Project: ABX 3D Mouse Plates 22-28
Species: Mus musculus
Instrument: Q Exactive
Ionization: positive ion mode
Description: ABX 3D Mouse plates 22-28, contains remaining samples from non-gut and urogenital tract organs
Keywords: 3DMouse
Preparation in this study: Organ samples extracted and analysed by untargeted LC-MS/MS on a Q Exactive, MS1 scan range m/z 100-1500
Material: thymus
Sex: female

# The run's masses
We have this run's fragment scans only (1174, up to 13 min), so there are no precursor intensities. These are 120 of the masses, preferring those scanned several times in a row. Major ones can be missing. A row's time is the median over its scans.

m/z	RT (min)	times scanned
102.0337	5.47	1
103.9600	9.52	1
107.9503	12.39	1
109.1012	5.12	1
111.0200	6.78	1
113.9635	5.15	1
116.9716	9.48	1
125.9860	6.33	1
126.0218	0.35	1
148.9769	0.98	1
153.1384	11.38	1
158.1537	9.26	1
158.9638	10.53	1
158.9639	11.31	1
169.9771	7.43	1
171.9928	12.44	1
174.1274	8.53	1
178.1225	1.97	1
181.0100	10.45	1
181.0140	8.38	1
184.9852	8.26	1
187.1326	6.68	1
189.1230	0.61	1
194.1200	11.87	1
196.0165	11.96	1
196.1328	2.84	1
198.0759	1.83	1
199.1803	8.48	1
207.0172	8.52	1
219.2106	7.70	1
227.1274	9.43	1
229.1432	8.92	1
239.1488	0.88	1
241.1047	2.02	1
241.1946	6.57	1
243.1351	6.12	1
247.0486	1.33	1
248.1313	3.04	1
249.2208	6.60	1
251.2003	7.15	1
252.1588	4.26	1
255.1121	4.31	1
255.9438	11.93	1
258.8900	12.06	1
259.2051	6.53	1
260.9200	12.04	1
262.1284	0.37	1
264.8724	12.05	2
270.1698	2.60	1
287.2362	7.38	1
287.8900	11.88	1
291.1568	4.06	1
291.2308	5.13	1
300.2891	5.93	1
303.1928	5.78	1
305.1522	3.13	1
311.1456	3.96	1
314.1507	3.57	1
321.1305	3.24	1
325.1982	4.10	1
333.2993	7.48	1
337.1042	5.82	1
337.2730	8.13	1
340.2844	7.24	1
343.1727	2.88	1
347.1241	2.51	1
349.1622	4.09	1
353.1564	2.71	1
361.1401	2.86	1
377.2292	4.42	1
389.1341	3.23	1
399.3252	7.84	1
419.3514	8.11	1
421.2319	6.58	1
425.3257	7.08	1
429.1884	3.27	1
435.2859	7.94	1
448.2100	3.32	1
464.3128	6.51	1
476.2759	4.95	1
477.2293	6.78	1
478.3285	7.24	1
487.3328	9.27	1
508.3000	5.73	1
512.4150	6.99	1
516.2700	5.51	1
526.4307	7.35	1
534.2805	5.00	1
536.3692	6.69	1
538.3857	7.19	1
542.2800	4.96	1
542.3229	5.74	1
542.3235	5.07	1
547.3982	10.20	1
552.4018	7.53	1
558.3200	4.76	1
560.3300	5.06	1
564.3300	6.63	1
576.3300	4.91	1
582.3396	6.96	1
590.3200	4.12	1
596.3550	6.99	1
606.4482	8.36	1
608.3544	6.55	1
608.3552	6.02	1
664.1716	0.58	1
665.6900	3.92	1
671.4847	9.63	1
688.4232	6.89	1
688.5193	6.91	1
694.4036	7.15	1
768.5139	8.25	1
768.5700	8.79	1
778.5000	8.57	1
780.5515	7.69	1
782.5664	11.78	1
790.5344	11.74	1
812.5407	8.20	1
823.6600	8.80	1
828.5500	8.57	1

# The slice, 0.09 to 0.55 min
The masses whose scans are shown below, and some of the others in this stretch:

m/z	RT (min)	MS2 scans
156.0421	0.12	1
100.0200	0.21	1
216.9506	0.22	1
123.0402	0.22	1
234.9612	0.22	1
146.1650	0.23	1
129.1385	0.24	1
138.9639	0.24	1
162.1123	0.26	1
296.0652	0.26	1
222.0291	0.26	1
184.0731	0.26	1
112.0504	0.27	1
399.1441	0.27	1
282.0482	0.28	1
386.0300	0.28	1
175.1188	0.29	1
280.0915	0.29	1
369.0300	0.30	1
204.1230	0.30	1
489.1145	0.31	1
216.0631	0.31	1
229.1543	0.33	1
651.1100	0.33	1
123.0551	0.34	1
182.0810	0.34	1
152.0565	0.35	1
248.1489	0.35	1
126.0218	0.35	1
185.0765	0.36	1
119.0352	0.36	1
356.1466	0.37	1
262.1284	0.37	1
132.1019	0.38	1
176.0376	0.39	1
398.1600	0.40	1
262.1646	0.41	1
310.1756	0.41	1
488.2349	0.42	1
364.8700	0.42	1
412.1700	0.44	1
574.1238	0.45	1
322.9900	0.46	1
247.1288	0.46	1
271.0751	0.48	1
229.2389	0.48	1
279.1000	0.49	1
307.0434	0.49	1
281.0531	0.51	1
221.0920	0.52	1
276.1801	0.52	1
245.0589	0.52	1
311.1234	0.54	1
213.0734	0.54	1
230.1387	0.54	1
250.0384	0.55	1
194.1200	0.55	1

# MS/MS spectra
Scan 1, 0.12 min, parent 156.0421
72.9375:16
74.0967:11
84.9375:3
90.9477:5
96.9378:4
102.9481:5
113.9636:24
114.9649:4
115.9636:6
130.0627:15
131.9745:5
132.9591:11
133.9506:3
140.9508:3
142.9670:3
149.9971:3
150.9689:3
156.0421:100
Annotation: Likely inorganic or metal-containing ion. This scan alone may not settle the call. Confidence 0.78.

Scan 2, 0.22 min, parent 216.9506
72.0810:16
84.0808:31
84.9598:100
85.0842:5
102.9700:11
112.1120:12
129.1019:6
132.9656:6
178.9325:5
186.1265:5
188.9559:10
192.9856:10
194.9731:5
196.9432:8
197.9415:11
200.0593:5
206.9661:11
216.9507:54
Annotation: Likely inorganic or metal-containing ion. Confidence 0.80.

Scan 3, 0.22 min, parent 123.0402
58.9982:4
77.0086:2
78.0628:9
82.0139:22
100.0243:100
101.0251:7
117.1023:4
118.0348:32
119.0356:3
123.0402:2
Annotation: Likely magnesium adduct ion: MgC4H7N2O+. Confidence 0.89.

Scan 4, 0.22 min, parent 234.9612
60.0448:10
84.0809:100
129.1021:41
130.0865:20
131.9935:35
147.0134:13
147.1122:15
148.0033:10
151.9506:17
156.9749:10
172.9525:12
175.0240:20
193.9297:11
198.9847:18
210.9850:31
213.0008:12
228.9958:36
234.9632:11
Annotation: Likely inorganic or metal-containing ion. This scan alone may not settle the call. Confidence 0.78.

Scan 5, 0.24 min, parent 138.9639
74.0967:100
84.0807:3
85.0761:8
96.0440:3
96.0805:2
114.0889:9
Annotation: Not annotated.

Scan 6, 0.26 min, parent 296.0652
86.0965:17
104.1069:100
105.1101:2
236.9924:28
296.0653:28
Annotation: [M+K]+ of C8H20NO6P, probably Glycero-3-phosphocholine, C[N+](C)(C)CCOP(=O)([O-])OCC(O)CO. Confidence 0.87. Class: Glycerophospholipids.
Fragment ions:
  296.0653 precursor
  236.9924 C5H11KO6P+ (*CCOP(=O)([O-])OCC(O)CO)
  104.1069 C5H14NO+ choline
  86.0965 C5H12N+
Chance of each structure for C8H20NO6P [M+K]+:
  0.87 Glycero-3-phosphocholine, C[N+](C)(C)CCOP(=O)([O-])OCC(O)CO
  0.13 not listed

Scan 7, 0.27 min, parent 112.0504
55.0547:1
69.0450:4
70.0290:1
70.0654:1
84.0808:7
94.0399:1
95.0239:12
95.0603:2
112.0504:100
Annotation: [M+H]+ of C4H5N3O, probably Cytosine, N=c1ccnc(O)[nH]1. Confidence 0.76. Class: Diazines.
Fragment ions:
  112.0504 precursor
  95.0239 C4H3N2O+
  94.0399 C4H4N3+
  70.0290 C3H4NO+
  69.0450 C3H5N2+
Chance of each structure for C4H5N3O [M+H]+:
  0.76 Cytosine, N=c1ccnc(O)[nH]1
  0.24 not listed

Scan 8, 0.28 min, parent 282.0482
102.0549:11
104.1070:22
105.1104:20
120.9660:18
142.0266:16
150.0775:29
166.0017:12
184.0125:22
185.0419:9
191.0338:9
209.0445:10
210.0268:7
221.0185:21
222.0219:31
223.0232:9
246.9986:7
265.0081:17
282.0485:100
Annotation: Fragments with one fitting formula: 150.0775 C6H8N5+, 102.0549 C4H8NO2+.

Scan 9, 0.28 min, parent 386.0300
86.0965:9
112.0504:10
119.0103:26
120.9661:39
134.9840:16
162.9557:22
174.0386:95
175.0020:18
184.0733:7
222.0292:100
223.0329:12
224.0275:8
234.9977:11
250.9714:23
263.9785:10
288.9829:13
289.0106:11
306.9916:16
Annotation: Fragments with one fitting formula: 112.0504 C4H6N3O+, 86.0965 C5H12N+.

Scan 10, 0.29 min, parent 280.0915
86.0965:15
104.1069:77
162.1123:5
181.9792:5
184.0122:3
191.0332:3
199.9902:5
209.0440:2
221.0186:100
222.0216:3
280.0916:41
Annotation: Appears at about the same time as scan 6, and together they fit one molecule, C8H20NO6P, as [M+K]+ there and [M+Na]+ here. [M+Na]+ of C8H20NO6P: Glycero-3-phosphocholine, C[N+](C)(C)CCOP(=O)([O-])OCC(O)CO. Confidence 0.97.
Fragment ions:
  280.0916 precursor
  221.0186 C5H11NaO6P+ (*CCOP(=O)([O-])OCC(O)CO)
  162.1123 C7H16NO3+
  104.1069 C5H14NO+ choline
  86.0965 C5H12N+
Chance of each structure for C8H20NO6P [M+Na]+:
  0.97 Glycero-3-phosphocholine, C[N+](C)(C)CCOP(=O)([O-])OCC(O)CO
  0.03 not listed

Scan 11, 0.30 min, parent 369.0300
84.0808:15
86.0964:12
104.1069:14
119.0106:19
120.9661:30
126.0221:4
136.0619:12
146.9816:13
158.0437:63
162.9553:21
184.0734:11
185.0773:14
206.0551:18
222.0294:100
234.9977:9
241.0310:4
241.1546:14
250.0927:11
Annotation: Fragments with one fitting formula: 136.0619 C5H6N5+, 104.1069 C5H14NO+, 86.0964 C5H12N+, 84.0808 C5H10N+.

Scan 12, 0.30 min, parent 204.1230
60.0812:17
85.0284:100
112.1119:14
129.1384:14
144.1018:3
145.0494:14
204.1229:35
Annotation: Tentatively Acetylcarnitine, CC(=O)OC(CC(=O)O)C[N+](C)(C)C or a related isomer (C9H18NO4, [M]+). Confidence 0.70.
Fragment ions:
  204.1229 precursor
  145.0494 C6H9O4+
  112.1119 C7H14N+
  85.0284 C4H5O2+
  60.0812 C3H10N+

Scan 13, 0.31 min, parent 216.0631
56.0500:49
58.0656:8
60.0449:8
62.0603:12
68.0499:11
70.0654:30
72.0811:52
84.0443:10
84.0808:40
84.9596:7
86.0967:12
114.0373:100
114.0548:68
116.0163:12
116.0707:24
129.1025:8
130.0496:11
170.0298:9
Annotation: Fragments with one fitting formula: 130.0496 C5H8NO3+, 116.0707 C5H10NO2+, 114.0548 C5H8NO2+, 84.0443 C4H6NO+, 72.0811 C4H10N+, 70.0654 C4H8N+, 68.0499 C4H6N+, 62.0603 C2H8NO+, 60.0449 C2H6NO+, 58.0656 C3H8N+, 56.0500 C3H6N+.

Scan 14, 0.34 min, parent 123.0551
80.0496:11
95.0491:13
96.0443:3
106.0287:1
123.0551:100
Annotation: [M+H]+ of C6H6N2O: Nicotinamide, NC(=O)c1cccnc1. Confidence 0.93. Class: Pyridines and derivatives.
Fragment ions:
  123.0551 precursor
  106.0287 C6H4NO+
  96.0443 C5H6NO+
  80.0496 C5H6N+
Chance of each structure for C6H6N2O [M+H]+:
  0.93 Nicotinamide, NC(=O)c1cccnc1
  0.07 not listed

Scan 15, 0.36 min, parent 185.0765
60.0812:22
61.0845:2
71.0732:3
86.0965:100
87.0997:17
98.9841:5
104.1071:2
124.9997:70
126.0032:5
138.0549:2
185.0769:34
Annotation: [M]+ of C5H15NO4P: Phosphocholine, C[N+](C)(C)CCOP(=O)([O-])O. The selected precursor is its M+1 isotope peak. Confidence 0.90.

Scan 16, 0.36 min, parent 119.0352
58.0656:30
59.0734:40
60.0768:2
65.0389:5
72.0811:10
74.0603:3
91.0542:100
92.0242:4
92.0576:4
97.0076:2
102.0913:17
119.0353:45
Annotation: Ion formula probably C5H3N4+. Another ion of the same compound would help confirm this.

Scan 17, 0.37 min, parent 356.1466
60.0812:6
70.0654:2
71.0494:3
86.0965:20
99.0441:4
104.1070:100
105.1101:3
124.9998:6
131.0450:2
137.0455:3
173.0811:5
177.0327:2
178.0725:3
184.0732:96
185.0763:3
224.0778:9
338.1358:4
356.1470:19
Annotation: Tentatively the lipid LPC 5:1;O (C13H26NO8P, [M+H]+). Confidence 0.89.
Fragment ions:
  356.1470 precursor
  338.1358 C13H25NO7P+
  184.0732 C5H15NO4P+
  173.0811 C8H13O4+
  124.9998 C2H6O4P+
  104.1070 C5H14NO+
  86.0965 C5H12N+
  60.0812 C3H10N+

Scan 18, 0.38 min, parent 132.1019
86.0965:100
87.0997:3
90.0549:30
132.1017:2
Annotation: Tentatively Leucine, CC(C)CC(N)C(=O)O or a related isomer (C6H13NO2, [M+H]+). Confidence 0.56. Class: Carboxylic acids and derivatives.
Fragment ions:
  132.1017 precursor
  90.0549 C3H8NO2+
  86.0965 C5H12N+

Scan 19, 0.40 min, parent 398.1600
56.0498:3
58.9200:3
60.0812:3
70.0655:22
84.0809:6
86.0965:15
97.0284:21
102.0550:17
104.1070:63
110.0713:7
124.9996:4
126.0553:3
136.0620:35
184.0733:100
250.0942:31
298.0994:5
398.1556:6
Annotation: Fragments with one fitting formula: 110.0713 C5H8N3+, 104.1070 C5H14NO+, 102.0550 C4H8NO2+, 97.0284 C5H5O2+, 86.0965 C5H12N+, 84.0809 C5H10N+, 70.0655 C4H8N+.

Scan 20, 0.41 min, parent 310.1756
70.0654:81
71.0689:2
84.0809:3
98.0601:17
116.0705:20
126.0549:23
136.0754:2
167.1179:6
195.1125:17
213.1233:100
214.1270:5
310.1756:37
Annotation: [M+H]+ of C15H23N3O4; probably Pro-Pro-Pro, O=C(O)C1CCCN1C(=O)C1CCCN1C(=O)C1CCCN1 or a near isomer. Confidence 0.79. Class: Polypeptides.
Fragment ions:
  310.1756 precursor
  213.1233 C10H17N2O3+
  195.1125 C10H15N2O2+
  167.1179 C9H15N2O+
  126.0549 C6H8NO2+
  116.0705 C5H10NO2+
  98.0601 C5H8NO+
  70.0654 C4H8N+

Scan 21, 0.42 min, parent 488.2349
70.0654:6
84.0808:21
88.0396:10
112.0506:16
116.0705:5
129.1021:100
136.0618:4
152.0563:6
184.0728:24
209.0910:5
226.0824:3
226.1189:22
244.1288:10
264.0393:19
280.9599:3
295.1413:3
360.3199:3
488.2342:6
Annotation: Tentatively Ac-SDKP, CC(=O)NC(CO)C(=O)NC(CC(=O)O)C(=O)NC(CCCCN)C(=O)N1CCCC1C(=O)O or a related isomer (C20H33N5O9, [M+H]+). Confidence 0.53.
Fragment ions:
  488.2342 precursor
  244.1288 C10H18N3O4+
  226.1189 C10H16N3O3+
  152.0563 C5H6N5O+
  136.0618 C5H6N5+
  129.1021 C6H13N2O+
  116.0705 C5H10NO2+
  112.0506 C4H6N3O+
  88.0396 C3H6NO2+
  84.0808 C5H10N+
  70.0654 C4H8N+
Chance of each structure for C20H33N5O9 [M+H]+:
  0.41 Ac-SDKP, CC(=O)NC(CO)C(=O)NC(CC(=O)O)C(=O)NC(CCCCN)C(=O)N1CCCC1C(=O)O
  0.09 NCCCCC(NC(=O)C(N)CC(=O)O)C(=O)NC(CCC(=O)O)C(=O)N1CCCC1C(=O)O (in silico)
  0.50 not listed

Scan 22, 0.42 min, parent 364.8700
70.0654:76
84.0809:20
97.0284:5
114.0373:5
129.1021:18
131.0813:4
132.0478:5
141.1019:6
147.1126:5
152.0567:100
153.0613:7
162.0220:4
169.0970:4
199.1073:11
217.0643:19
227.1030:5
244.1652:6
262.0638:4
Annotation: Fragments with one fitting formula: 147.1126 C6H15N2O2+, 141.1019 C7H13N2O+, 129.1021 C6H13N2O+, 84.0809 C5H10N+, 70.0654 C4H8N+.

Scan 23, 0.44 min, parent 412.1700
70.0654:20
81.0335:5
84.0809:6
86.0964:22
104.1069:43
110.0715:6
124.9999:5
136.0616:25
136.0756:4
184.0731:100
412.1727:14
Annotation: Tentatively the lipid LPC 8:2;O2 (C16H30NO9P, [M+H]+). Confidence 0.61.
Fragment ions:
  412.1727 precursor
  184.0731 C5H15NO4P+
  136.0756 C8H10NO+
  124.9999 C2H6O4P+
  104.1069 C5H14NO+
  86.0964 C5H12N+
  84.0809 C5H10N+
  81.0335 C5H5O+
  70.0654 C4H8N+

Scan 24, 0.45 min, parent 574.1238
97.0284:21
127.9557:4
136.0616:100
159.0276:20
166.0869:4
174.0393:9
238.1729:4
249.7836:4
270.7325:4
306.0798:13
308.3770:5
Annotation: Fragments with one fitting formula: 136.0616 C5H6N5+, 97.0284 C5H5O2+.

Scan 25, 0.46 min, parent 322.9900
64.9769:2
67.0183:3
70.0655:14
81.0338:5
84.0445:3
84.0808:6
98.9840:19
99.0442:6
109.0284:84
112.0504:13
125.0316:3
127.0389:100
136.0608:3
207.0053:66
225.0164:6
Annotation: Fragments with one fitting formula: 112.0504 C4H6N3O+, 109.0284 C6H5O2+, 99.0442 C5H7O2+, 84.0808 C5H10N+, 81.0338 C5H5O+, 70.0655 C4H8N+. Candidate ion formulas, none certain: C10H8KN2O8+ 0.18.

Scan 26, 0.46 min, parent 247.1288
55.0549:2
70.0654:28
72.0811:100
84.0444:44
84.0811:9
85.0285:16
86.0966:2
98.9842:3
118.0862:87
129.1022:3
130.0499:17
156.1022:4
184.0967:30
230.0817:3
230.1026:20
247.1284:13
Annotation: [M+H]+ of C10H18N2O5; best candidate, uncertain: gamma-glutamylvaline, CC(C)C(NC(=O)CCC(N)C(=O)O)C(=O)O. Confidence 0.70.
Fragment ions:
  247.1284 precursor
  230.1026 C10H16NO5+
  184.0967 C9H14NO3+
  156.1022 C8H14NO2+
  130.0499 C5H8NO3+
  118.0862 C5H12NO2+
  85.0285 C4H5O2+
  84.0811 C5H10N+
  84.0444 C4H6NO+
  72.0811 C4H10N+
  70.0654 C4H8N+
Chance of each structure for C10H18N2O5 [M+H]+:
  0.70 gamma-glutamylvaline, CC(C)C(NC(=O)CCC(N)C(=O)O)C(=O)O
  0.04 2-amino-5-[[(1S)-1-carboxybutyl]amino]-5-oxopentanoic acid, CCCC(NC(=O)CCC(N)C(=O)O)C(=O)O
  0.26 not listed

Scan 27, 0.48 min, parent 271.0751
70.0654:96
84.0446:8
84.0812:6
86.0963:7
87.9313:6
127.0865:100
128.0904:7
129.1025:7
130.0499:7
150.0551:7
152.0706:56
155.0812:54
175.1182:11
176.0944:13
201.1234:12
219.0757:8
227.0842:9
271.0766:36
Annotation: Ion formula probably C11H15N2O4S+. Confidence 0.77.
Fragment ions:
  271.0766 precursor
  227.0842 C10H15N2O2S+
  219.0757 C11H11N2O3+
  176.0944 C10H12N2O+•
  155.0812 C7H11N2O2+
  152.0706 C8H10NO2+
  150.0551 C8H8NO2+
  130.0499 C5H8NO3+
  127.0865 C6H11N2O+
  86.0963 C5H12N+
  84.0812 C5H10N+
  84.0446 C4H6NO+
  70.0654 C4H8N+
Chance of each structure for C11H14N2O4S [M+H]+:
  0.34 Cc1ncc(CO)c(C2NC(C(=O)O)CS2)c1O
  0.05 Cc1ncc(CO)c(C=NC(CS)C(=O)O)c1O (in silico)
  0.61 not listed

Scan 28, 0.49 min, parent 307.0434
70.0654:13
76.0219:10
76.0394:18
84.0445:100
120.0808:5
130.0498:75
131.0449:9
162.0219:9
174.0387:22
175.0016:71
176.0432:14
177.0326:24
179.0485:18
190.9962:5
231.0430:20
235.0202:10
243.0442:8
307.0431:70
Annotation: [M+K]+ of C10H12N4O5; best candidate, uncertain: Inosine, O=c1nc[nH]c2c1ncn2C1OC(CO)C(O)C1O. Another ion of the same compound would help confirm this. Confidence 0.60.
Fragment ions:
  307.0431 precursor
  190.9962 C5H4KN4O2+
  175.0016 C5H4KN4O+
  131.0449 C4H7N2O3+
  130.0498 C5H8NO3+
  120.0808 C8H10N+
  84.0445 C4H6NO+
  76.0394 C2H6NO2+
  70.0654 C4H8N+

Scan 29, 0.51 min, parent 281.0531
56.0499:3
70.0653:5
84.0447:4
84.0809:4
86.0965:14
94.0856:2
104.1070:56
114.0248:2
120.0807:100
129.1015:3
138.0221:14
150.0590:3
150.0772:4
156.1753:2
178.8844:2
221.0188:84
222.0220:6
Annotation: Fragments with one fitting formula: 86.0965 C5H12N+.

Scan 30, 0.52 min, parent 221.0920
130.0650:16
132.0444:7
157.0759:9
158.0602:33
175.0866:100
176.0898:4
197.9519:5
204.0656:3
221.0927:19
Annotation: [M+H]+ of C11H12N2O3; best candidate, uncertain: Oxindolylalanine, NC(CC1C(=O)Nc2ccccc21)C(=O)O. Confidence 0.64.
Fragment ions:
  221.0927 precursor
  175.0866 C10H11N2O+
  158.0602 C10H8NO+
  157.0759 C10H9N2+
  132.0444 C8H6NO+
  130.0650 C9H8N+
Chance of each structure for C11H12N2O3 [M+H]+:
  0.64 Oxindolylalanine, NC(CC1C(=O)Nc2ccccc21)C(=O)O
  0.04 O=C(O)C1CC2c3ccccc3NOC2N1
  0.04 2-(3-amino-2-oxo-3,4-dihydro-1H-quinolin-4-yl)acetic acid, NC1C(=O)Nc2ccccc2C1CC(=O)O
  0.03 O=C(O)C1CC2(O)c3ccccc3NC2N1
  0.25 not listed

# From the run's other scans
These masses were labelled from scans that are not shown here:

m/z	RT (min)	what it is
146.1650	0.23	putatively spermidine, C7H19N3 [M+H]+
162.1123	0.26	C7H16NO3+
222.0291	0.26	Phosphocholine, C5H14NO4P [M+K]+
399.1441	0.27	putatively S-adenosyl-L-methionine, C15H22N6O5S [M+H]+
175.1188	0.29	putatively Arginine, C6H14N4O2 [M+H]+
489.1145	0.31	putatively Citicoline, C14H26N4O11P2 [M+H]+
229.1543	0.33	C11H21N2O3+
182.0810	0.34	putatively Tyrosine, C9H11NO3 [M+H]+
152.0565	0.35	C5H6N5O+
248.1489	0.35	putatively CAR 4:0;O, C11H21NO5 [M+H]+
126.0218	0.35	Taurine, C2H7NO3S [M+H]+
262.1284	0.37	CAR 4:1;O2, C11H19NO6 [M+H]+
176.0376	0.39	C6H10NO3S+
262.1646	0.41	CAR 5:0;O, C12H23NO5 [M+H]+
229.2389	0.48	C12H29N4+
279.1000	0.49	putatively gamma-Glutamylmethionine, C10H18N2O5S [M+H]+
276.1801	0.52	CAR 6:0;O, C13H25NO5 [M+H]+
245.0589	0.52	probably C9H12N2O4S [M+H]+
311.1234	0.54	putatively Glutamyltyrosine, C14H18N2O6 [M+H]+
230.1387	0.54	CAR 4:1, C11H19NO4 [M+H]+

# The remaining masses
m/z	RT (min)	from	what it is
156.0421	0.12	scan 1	probably an inorganic or metal-containing ion
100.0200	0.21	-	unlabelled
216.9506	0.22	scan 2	probably an inorganic or metal-containing ion
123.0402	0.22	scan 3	probably a magnesium adduct ion
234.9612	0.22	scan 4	probably an inorganic or metal-containing ion
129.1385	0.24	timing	probably [M+H-NH3]+ of the molecule that gives 146.1650 (putatively spermidine)
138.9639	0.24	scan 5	unlabelled
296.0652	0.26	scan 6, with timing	probably [M+K]+ of the molecule that gives 280.0915 (Glycero-3-phosphocholine)
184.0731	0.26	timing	probably [M+H]+ of the molecule that gives 222.0291 (Phosphocholine)
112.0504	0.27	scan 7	likely Cytosine, C4H5N3O [M+H]+
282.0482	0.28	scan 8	unlabelled
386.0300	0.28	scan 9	unlabelled
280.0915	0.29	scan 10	Glycero-3-phosphocholine, C8H20NO6P [M+Na]+
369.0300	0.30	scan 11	unlabelled
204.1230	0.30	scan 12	tentatively Acetylcarnitine or an isomer, C9H18NO4 [M]+
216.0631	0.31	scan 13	unlabelled
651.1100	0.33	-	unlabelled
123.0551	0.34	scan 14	Nicotinamide, C6H6N2O [M+H]+
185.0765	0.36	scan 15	perhaps an isotope peak of C5H15NO4P+
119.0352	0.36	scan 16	tentatively C5H3N4+
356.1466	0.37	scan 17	tentatively LPC 5:1;O, C13H26NO8P [M+H]+
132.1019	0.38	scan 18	tentatively Leucine or an isomer, C6H13NO2 [M+H]+
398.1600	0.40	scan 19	unlabelled
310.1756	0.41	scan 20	likely Pro-Pro-Pro or an isomer, C15H23N3O4 [M+H]+
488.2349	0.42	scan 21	tentatively Ac-SDKP or an isomer, C20H33N5O9 [M+H]+
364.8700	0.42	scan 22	unlabelled
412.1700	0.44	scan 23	tentatively LPC 8:2;O2, C16H30NO9P [M+H]+
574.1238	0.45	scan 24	unlabelled
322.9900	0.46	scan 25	unlabelled
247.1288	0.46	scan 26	tentatively gamma-glutamylvaline, C10H18N2O5 [M+H]+
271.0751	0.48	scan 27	tentatively C11H15N2O4S+
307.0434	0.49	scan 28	tentatively Inosine, C10H12N4O5 [M+K]+
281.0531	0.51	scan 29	unlabelled
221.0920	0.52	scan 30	tentatively Oxindolylalanine, C11H12N2O3 [M+H]+
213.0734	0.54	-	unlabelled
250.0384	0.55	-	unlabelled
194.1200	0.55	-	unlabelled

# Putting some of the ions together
- At 0.23 min, 2 masses probably come from one molecule, putatively spermidine (C7H19N3): 146.1650 [M+H]+ and 129.1385 [M+H-NH3]+.
- At 0.26 min, 2 masses probably come from one molecule, Phosphocholine (C5H14NO4P): 222.0291 [M+K]+ and 184.0731 [M+H]+.
- At 0.29 min, 2 masses probably come from one molecule, Glycero-3-phosphocholine (C8H20NO6P): 280.0915 [M+Na]+ and 296.0652 [M+K]+.